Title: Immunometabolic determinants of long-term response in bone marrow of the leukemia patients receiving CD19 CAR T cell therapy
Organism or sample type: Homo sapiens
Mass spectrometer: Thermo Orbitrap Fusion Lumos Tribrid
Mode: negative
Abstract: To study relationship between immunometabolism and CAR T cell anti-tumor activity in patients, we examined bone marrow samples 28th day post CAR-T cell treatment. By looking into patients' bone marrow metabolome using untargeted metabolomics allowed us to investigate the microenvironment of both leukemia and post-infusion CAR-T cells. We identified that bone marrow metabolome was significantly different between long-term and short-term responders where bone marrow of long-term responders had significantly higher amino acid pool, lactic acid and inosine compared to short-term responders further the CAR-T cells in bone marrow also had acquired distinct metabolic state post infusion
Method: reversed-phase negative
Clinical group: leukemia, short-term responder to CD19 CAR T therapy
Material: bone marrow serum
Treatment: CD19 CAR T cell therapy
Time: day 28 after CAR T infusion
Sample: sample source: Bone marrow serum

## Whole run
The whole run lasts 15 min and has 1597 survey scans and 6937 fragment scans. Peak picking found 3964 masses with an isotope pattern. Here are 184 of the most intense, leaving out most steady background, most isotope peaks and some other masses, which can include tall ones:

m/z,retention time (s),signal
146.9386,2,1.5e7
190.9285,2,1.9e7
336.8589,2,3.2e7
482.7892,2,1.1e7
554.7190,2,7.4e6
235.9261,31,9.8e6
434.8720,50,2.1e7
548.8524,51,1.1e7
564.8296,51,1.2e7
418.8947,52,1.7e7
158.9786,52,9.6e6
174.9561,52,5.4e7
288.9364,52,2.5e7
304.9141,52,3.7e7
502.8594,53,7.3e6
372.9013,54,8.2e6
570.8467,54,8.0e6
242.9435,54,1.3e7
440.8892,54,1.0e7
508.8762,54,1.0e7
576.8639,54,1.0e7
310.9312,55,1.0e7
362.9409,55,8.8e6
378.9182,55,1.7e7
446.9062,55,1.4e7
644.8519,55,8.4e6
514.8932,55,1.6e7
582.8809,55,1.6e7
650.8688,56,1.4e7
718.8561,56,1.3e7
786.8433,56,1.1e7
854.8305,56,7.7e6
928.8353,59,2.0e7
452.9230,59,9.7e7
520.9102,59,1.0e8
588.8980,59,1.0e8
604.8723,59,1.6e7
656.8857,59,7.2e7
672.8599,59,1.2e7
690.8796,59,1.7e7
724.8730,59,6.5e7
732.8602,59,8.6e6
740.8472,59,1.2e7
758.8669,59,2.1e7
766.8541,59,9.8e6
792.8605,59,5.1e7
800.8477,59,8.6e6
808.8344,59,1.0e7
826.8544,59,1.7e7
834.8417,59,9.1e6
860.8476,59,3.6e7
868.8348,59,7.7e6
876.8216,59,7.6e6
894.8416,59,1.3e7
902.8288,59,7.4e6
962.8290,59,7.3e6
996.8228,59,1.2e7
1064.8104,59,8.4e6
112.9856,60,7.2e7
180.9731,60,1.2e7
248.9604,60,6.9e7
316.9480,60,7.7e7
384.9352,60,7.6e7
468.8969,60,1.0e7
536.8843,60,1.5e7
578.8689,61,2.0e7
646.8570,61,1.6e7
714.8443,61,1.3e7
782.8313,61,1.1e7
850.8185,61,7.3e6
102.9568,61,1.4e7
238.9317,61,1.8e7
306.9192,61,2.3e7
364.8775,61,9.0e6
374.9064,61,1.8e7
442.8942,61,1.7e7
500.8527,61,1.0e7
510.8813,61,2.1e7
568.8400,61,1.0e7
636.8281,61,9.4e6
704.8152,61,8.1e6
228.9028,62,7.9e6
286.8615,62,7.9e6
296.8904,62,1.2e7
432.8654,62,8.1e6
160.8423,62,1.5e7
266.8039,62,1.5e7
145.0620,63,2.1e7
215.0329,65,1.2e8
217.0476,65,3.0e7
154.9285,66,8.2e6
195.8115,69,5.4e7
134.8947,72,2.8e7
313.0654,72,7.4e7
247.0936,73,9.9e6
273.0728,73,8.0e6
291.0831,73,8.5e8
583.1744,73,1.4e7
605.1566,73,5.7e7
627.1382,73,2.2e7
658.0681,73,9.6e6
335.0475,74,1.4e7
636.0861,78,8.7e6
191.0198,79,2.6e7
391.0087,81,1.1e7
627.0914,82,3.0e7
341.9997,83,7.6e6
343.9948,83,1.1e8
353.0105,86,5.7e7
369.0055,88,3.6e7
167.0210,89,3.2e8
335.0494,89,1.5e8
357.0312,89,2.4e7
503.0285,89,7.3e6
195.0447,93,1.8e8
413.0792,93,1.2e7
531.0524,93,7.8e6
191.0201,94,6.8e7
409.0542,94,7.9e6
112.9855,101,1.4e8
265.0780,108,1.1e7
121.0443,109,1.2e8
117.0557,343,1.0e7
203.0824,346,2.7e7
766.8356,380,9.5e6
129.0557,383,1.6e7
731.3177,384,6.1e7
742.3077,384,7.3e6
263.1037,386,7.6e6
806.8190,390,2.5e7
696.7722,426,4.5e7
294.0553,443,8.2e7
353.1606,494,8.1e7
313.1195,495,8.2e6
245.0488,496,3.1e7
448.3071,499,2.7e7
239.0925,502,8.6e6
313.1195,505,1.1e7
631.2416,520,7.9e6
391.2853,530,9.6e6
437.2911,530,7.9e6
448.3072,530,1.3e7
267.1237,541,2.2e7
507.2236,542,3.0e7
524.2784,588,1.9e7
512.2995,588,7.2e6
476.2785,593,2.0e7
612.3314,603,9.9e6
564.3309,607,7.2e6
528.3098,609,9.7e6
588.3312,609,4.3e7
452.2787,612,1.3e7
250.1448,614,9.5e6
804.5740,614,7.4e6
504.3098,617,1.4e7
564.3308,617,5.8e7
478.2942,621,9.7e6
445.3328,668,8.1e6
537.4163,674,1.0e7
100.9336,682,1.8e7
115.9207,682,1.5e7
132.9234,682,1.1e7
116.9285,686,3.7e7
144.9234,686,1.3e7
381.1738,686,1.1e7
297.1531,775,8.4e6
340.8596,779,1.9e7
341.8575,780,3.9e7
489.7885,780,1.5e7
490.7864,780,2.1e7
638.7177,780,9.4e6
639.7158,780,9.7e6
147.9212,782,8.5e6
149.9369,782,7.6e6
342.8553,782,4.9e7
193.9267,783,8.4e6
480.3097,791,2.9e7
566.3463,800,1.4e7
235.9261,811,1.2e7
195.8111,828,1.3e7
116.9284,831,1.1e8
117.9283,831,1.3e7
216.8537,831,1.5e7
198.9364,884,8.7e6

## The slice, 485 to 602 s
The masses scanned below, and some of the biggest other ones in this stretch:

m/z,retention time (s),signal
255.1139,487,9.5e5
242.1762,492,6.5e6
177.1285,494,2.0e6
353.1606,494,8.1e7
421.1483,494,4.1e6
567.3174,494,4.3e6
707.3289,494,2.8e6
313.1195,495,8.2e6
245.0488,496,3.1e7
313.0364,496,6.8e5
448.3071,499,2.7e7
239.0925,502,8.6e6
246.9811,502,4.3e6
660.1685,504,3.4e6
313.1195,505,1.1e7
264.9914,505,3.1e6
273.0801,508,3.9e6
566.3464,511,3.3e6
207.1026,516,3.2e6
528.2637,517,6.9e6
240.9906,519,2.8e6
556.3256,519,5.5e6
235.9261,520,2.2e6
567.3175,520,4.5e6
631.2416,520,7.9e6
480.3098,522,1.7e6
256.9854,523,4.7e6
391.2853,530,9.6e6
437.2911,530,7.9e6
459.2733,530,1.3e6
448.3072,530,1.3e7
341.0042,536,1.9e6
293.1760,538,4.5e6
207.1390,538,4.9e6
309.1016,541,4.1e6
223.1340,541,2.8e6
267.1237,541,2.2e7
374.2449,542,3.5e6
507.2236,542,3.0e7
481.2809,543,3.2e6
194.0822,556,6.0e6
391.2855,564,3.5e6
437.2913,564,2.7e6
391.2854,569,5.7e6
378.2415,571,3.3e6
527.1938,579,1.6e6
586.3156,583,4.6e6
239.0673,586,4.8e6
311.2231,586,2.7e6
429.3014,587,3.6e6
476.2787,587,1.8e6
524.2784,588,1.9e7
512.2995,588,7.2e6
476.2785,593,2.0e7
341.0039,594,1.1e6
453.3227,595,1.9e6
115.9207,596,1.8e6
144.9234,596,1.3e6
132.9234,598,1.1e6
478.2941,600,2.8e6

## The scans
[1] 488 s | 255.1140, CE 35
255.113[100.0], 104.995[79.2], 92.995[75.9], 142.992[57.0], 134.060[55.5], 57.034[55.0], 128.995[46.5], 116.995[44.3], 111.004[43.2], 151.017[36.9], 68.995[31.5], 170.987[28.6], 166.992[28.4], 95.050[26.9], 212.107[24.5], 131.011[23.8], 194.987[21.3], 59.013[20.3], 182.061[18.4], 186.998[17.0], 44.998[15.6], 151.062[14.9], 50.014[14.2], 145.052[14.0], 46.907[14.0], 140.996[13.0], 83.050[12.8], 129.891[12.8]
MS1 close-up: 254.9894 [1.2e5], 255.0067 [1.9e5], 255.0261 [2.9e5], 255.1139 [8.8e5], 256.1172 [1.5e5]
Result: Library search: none. No formula scored well. Losses from the precursor: HNCO to 212.107.

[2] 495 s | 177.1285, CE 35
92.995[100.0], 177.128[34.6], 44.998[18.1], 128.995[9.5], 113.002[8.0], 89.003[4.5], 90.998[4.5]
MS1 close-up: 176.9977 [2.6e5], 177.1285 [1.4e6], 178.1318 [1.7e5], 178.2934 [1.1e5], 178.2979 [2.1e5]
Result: The ion is C12H17O-. Possibly formed in the source. Much of the strong signal is not assigned to this ion.

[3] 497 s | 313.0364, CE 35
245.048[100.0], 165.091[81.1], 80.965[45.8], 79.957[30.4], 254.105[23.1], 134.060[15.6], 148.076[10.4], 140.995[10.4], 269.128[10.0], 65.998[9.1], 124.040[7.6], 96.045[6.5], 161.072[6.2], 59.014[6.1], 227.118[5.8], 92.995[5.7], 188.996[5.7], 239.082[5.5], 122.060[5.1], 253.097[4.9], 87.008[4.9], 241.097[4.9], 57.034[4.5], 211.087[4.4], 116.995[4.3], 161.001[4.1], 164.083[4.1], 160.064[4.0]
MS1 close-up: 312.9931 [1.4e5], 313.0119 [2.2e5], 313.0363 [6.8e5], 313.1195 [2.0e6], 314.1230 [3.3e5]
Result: Likely formula C10H14O5S ([M-H+HCOONa]-, ion C11H14NaO7S-). This ion alone may not settle the call. (p = 0.88) The spectrum may be mixed.
Assigned peaks:
  245.048 = C10H13O5S-
  165.091 = C10H13O2-
  92.995 = C3H2NaO2-
  87.008 = C3H3O3-
  80.965 = HO3S-
  59.014 = C2H3O2-
  57.034 = C3H5O-

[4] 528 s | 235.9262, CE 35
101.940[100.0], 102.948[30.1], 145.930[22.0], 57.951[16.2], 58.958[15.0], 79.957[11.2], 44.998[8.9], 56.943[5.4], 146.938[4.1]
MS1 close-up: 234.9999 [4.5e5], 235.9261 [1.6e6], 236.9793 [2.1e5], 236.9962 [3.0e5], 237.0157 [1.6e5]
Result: Likely inorganic or metal-containing ion. (p = 0.80)

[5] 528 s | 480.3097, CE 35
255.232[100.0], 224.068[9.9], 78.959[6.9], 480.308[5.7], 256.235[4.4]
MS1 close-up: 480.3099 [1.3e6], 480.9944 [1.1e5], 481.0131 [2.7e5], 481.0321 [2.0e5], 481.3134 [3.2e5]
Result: Likely formula C23H48NO7P ([M-H]-, ion C23H47NO7P-). (p = 0.99). Class: Glycerophospholipids.
Assigned peaks:
  480.308 = precursor
  255.232 = C16H31O2-
  224.068 = C7H15NO5P-
  78.959 = O3P-

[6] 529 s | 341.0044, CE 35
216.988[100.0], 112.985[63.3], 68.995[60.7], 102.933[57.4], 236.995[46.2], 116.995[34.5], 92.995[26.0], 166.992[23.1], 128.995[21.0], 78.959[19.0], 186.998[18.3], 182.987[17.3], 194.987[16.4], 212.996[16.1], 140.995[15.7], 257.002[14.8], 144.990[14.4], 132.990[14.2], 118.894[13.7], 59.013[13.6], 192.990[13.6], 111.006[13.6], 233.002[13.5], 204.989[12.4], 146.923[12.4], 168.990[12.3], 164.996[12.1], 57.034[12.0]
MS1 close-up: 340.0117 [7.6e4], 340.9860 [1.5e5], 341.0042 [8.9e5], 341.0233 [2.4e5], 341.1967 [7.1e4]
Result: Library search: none. No formula scored well.

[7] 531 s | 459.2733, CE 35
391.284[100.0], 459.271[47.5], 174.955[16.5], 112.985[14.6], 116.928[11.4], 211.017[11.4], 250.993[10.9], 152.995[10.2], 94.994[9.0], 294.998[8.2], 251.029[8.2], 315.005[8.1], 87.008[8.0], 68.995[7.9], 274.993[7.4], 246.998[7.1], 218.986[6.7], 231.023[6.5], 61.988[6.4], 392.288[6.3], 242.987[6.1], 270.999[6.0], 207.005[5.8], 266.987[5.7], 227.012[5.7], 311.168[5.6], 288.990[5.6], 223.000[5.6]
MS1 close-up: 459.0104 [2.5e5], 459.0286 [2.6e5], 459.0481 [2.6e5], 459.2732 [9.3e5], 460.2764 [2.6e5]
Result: Best ion formula, uncertain: C25H40NaO6-. This ion alone may not settle the call. (p = 0.86) The spectrum may be mixed.
Assigned peaks:
  459.271 = precursor
  391.284 = C24H39O4-
  112.985 = C2H2NaO4-
  87.008 = C3H3O3-
  68.995 = CH2NaO2-

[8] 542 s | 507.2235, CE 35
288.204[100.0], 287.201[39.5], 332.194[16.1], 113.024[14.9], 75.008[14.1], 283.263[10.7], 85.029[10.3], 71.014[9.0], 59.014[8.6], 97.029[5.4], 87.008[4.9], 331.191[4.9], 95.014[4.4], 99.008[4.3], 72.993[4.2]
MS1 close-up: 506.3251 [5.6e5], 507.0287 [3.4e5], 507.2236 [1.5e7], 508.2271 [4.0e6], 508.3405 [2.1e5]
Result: Best ion formula, uncertain: C26H35O10-. Much of the strong signal is not assigned to this ion.

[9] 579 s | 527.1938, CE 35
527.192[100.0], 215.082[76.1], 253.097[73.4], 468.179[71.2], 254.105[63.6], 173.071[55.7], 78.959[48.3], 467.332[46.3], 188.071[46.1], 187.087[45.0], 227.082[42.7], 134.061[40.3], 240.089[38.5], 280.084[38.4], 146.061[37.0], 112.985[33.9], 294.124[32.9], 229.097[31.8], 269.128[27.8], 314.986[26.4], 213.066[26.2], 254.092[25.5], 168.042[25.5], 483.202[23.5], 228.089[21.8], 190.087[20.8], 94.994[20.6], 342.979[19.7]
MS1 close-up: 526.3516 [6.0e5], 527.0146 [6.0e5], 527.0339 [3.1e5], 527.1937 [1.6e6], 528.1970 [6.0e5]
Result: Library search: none. Formula candidates: C29H27N4O6-, score 0.28. The spectrum may be mixed.

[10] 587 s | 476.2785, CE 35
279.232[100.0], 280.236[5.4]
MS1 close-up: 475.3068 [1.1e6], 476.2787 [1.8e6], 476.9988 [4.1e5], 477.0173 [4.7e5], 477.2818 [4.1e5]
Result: Level 3: LPE 18:2 | C23H44NO7P | [M-H]-.
Assigned peaks:
  279.232 = C18H31O2-

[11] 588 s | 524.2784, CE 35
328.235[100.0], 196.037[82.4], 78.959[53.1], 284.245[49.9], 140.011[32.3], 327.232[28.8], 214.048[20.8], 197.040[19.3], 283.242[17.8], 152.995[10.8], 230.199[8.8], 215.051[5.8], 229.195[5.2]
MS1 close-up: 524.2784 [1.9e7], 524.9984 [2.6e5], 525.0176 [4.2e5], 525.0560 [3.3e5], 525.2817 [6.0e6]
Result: Fragments are those of a lysophosphatidylethanolamine. Mass fits LPE 22:6, C27H44NO7P, as [M-H]-.
Assigned peaks:
  327.232 = C22H31O2-
  283.242 = C21H31-
  229.195 = C17H25-
  214.048 = C5H13NO6P-
  196.037 = C5H11NO5P-
  152.995 = C3H6O5P-
  140.011 = C2H7NO4P-
  78.959 = O3P-

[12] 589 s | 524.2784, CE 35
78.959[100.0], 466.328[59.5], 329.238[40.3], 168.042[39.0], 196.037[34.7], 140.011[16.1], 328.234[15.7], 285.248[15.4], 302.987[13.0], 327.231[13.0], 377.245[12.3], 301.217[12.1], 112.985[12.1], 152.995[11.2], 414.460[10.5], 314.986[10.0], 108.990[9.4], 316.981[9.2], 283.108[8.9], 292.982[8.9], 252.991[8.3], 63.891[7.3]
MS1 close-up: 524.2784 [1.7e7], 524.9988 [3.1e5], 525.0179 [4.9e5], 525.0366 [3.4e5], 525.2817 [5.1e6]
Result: [M-H]- of LPE 22:6, C27H44NO7P (rule-based lipid annotation).
Assigned peaks:
  377.245 = C19H38O5P-
  327.231 = C22H31O2-
  283.108 = C14H20O4P-
  196.037 = C5H11NO5P-
  168.042 = C4H11NO4P-
  152.995 = C3H6O5P-
  140.011 = C2H7NO4P-
  78.959 = O3P-

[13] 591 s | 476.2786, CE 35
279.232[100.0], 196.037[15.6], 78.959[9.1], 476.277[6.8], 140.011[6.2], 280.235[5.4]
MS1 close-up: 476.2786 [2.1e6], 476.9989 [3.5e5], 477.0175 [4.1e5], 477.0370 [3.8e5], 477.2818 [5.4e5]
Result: Fragments are those of a lysophosphatidylethanolamine. Mass fits LPE 18:2, C23H44NO7P, as [M-H]-.
Assigned peaks:
  476.277 = precursor
  279.232 = C18H31O2-
  196.037 = C5H11NO5P-
  140.011 = C2H7NO4P-
  78.959 = O3P-

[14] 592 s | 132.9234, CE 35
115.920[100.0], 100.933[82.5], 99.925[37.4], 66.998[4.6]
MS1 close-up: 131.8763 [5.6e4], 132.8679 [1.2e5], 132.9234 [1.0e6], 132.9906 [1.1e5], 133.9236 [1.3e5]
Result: Likely inorganic or metal-containing ion. (p = 0.80)

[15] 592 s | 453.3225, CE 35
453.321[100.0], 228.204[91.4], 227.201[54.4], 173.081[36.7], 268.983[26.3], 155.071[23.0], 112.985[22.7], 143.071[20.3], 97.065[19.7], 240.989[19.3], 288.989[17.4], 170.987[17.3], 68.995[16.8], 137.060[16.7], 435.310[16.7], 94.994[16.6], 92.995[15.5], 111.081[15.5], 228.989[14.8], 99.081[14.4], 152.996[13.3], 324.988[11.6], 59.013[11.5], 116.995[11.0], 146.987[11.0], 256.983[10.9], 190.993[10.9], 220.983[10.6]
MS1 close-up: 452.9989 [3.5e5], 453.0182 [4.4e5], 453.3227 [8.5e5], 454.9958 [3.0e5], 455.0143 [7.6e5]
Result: Likely formula C26H46O6 ([M-H]-, ion C26H45O6-). Much of the strong signal is not assigned to this ion. The spectrum may be mixed.

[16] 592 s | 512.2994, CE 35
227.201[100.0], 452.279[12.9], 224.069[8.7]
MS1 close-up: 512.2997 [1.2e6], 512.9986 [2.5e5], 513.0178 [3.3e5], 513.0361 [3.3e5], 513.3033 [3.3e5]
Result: Tentatively the lipid LPC 14:0 (C22H46NO7P, [M+HCOO]-). (p = 0.67).
Assigned peaks:
  227.201 = C14H27O2-
  224.069 = C7H15NO5P-

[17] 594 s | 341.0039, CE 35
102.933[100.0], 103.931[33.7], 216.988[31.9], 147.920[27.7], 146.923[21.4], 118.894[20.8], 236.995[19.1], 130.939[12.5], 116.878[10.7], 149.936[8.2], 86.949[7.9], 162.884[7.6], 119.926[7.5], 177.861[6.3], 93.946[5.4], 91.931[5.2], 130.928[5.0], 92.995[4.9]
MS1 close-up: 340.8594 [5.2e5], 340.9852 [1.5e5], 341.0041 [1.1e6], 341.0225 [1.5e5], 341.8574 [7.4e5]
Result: Likely nickel adduct ion: NiC10H11N4O6-. (p = 0.56)

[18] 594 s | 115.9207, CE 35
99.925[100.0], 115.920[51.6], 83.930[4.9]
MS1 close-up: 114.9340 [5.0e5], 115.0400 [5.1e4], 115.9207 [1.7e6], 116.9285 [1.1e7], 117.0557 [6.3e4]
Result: Likely inorganic or metal-containing ion. This scan alone may not settle the call. (p = 0.78)

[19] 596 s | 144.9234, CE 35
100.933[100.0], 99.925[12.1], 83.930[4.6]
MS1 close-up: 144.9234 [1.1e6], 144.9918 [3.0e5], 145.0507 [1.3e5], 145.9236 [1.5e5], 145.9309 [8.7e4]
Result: Likely inorganic or metal-containing ion. (p = 0.80)

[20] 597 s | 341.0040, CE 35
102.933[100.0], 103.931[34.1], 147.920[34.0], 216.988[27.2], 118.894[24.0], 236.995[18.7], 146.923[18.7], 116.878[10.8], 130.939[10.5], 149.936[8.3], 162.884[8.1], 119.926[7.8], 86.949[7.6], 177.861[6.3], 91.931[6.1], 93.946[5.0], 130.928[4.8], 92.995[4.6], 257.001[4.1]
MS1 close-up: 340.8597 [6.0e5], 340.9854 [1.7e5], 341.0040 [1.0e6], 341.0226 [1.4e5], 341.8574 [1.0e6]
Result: Likely inorganic or metal-containing ion. (p = 0.80)

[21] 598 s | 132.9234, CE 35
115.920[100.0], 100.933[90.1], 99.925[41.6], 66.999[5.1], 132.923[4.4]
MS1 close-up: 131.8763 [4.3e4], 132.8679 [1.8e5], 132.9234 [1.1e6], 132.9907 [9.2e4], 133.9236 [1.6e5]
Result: Likely inorganic or metal-containing ion. (p = 0.80)

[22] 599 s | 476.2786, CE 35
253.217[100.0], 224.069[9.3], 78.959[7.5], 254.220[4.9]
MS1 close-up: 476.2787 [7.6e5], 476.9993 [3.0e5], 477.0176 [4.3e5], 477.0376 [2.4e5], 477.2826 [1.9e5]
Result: Likely formula C23H44NO7P ([M-H]-, ion C23H43NO7P-). (p = 0.93) Class: Glycerophospholipids. This scan alone may not settle the call. The spectrum may be mixed.
Assigned peaks:
  253.217 = C16H29O2-
  224.069 = C7H15NO5P-
  78.959 = O3P-

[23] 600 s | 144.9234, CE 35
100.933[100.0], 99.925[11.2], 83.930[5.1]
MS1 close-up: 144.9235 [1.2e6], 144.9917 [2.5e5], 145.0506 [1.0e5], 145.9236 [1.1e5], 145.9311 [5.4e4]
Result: Likely inorganic or metal-containing ion. (p = 0.80)

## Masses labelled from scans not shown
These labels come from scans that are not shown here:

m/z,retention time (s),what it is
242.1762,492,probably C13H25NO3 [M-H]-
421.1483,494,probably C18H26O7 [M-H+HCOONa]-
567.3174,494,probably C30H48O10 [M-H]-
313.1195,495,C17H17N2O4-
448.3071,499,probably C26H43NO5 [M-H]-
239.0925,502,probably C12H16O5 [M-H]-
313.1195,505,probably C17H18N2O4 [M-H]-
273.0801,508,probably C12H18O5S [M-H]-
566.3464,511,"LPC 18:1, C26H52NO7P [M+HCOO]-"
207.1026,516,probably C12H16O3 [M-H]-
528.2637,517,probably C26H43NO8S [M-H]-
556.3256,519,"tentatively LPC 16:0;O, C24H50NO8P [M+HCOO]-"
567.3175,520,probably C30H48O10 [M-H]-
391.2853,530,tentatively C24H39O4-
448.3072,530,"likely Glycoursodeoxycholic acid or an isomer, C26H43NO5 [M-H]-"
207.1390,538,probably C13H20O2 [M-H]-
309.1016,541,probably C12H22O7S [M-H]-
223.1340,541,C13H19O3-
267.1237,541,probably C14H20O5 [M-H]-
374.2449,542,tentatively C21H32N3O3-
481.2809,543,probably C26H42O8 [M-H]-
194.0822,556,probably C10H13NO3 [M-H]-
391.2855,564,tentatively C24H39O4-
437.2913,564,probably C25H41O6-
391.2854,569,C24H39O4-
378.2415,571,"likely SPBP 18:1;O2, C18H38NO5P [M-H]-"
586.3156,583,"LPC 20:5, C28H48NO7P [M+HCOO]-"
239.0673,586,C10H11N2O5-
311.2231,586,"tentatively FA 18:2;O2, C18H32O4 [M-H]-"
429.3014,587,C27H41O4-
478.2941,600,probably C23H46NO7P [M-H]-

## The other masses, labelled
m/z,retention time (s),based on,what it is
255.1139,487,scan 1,not assigned
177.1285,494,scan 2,probably C12H17O- (the spectrum may be mixed)
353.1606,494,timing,probably [M-H]- of the molecule that gives 421.1483 (C18H26O7)
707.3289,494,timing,probably [2M-H]- of the molecule that gives 421.1483 (C18H26O7)
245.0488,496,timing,probably [M-H]- of the molecule that gives 313.0364 (C10H14O5S)
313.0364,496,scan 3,probably C10H14O5S [M-H+HCOONa]- (the spectrum may be mixed)
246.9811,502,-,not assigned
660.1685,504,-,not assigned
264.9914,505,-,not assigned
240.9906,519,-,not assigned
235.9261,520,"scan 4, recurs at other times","probably an inorganic or metal-containing ion (perhaps background, or a peak's tail)"
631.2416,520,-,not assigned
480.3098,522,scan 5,probably C23H48NO7P [M-H]-
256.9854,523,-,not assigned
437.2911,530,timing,probably [M+HCOO]- of the molecule that gives 391.2853 (tentatively C24H40O4)
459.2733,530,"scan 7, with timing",probably [M-H+HCOONa]- of the molecule that gives 391.2853 (tentatively C24H40O4)
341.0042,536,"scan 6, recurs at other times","not assigned (perhaps background, or a peak's tail)"
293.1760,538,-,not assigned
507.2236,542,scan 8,tentatively C26H35O10- (the spectrum may be mixed)
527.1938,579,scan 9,not assigned
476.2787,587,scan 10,"LPE 18:2, C23H44NO7P [M-H]-"
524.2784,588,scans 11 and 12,"LPE 22:6, C27H44NO7P [M-H]-"
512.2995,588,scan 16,"tentatively LPC 14:0, C22H46NO7P [M+HCOO]-"
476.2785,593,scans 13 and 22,"LPE 18:2, C23H44NO7P [M-H]-"
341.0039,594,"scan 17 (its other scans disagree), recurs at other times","probably a nickel adduct ion (perhaps background, or a peak's tail)"
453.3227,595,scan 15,probably C26H46O6 [M-H]- (the spectrum may be mixed)
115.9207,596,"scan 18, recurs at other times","probably an inorganic or metal-containing ion (perhaps background, or a peak's tail)"
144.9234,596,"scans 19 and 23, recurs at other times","probably an inorganic or metal-containing ion (perhaps background, or a peak's tail)"
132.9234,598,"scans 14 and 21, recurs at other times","probably an inorganic or metal-containing ion (perhaps background, or a peak's tail)"

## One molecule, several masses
- At 494 s, 3 masses probably come from one molecule, C18H26O7: 421.1483 [M-H+HCOONa]-, 353.1606 [M-H]- and 707.3289 [2M-H]-.
- At 496 s, 2 masses probably come from one molecule, C10H14O5S: 313.0364 [M-H+HCOONa]- and 245.0488 [M-H]-.
- At 530 s, 3 masses probably come from one molecule, C24H40O4: 391.2853 [M-H]-, 437.2911 [M+HCOO]- and 459.2733 [M-H+HCOONa]-.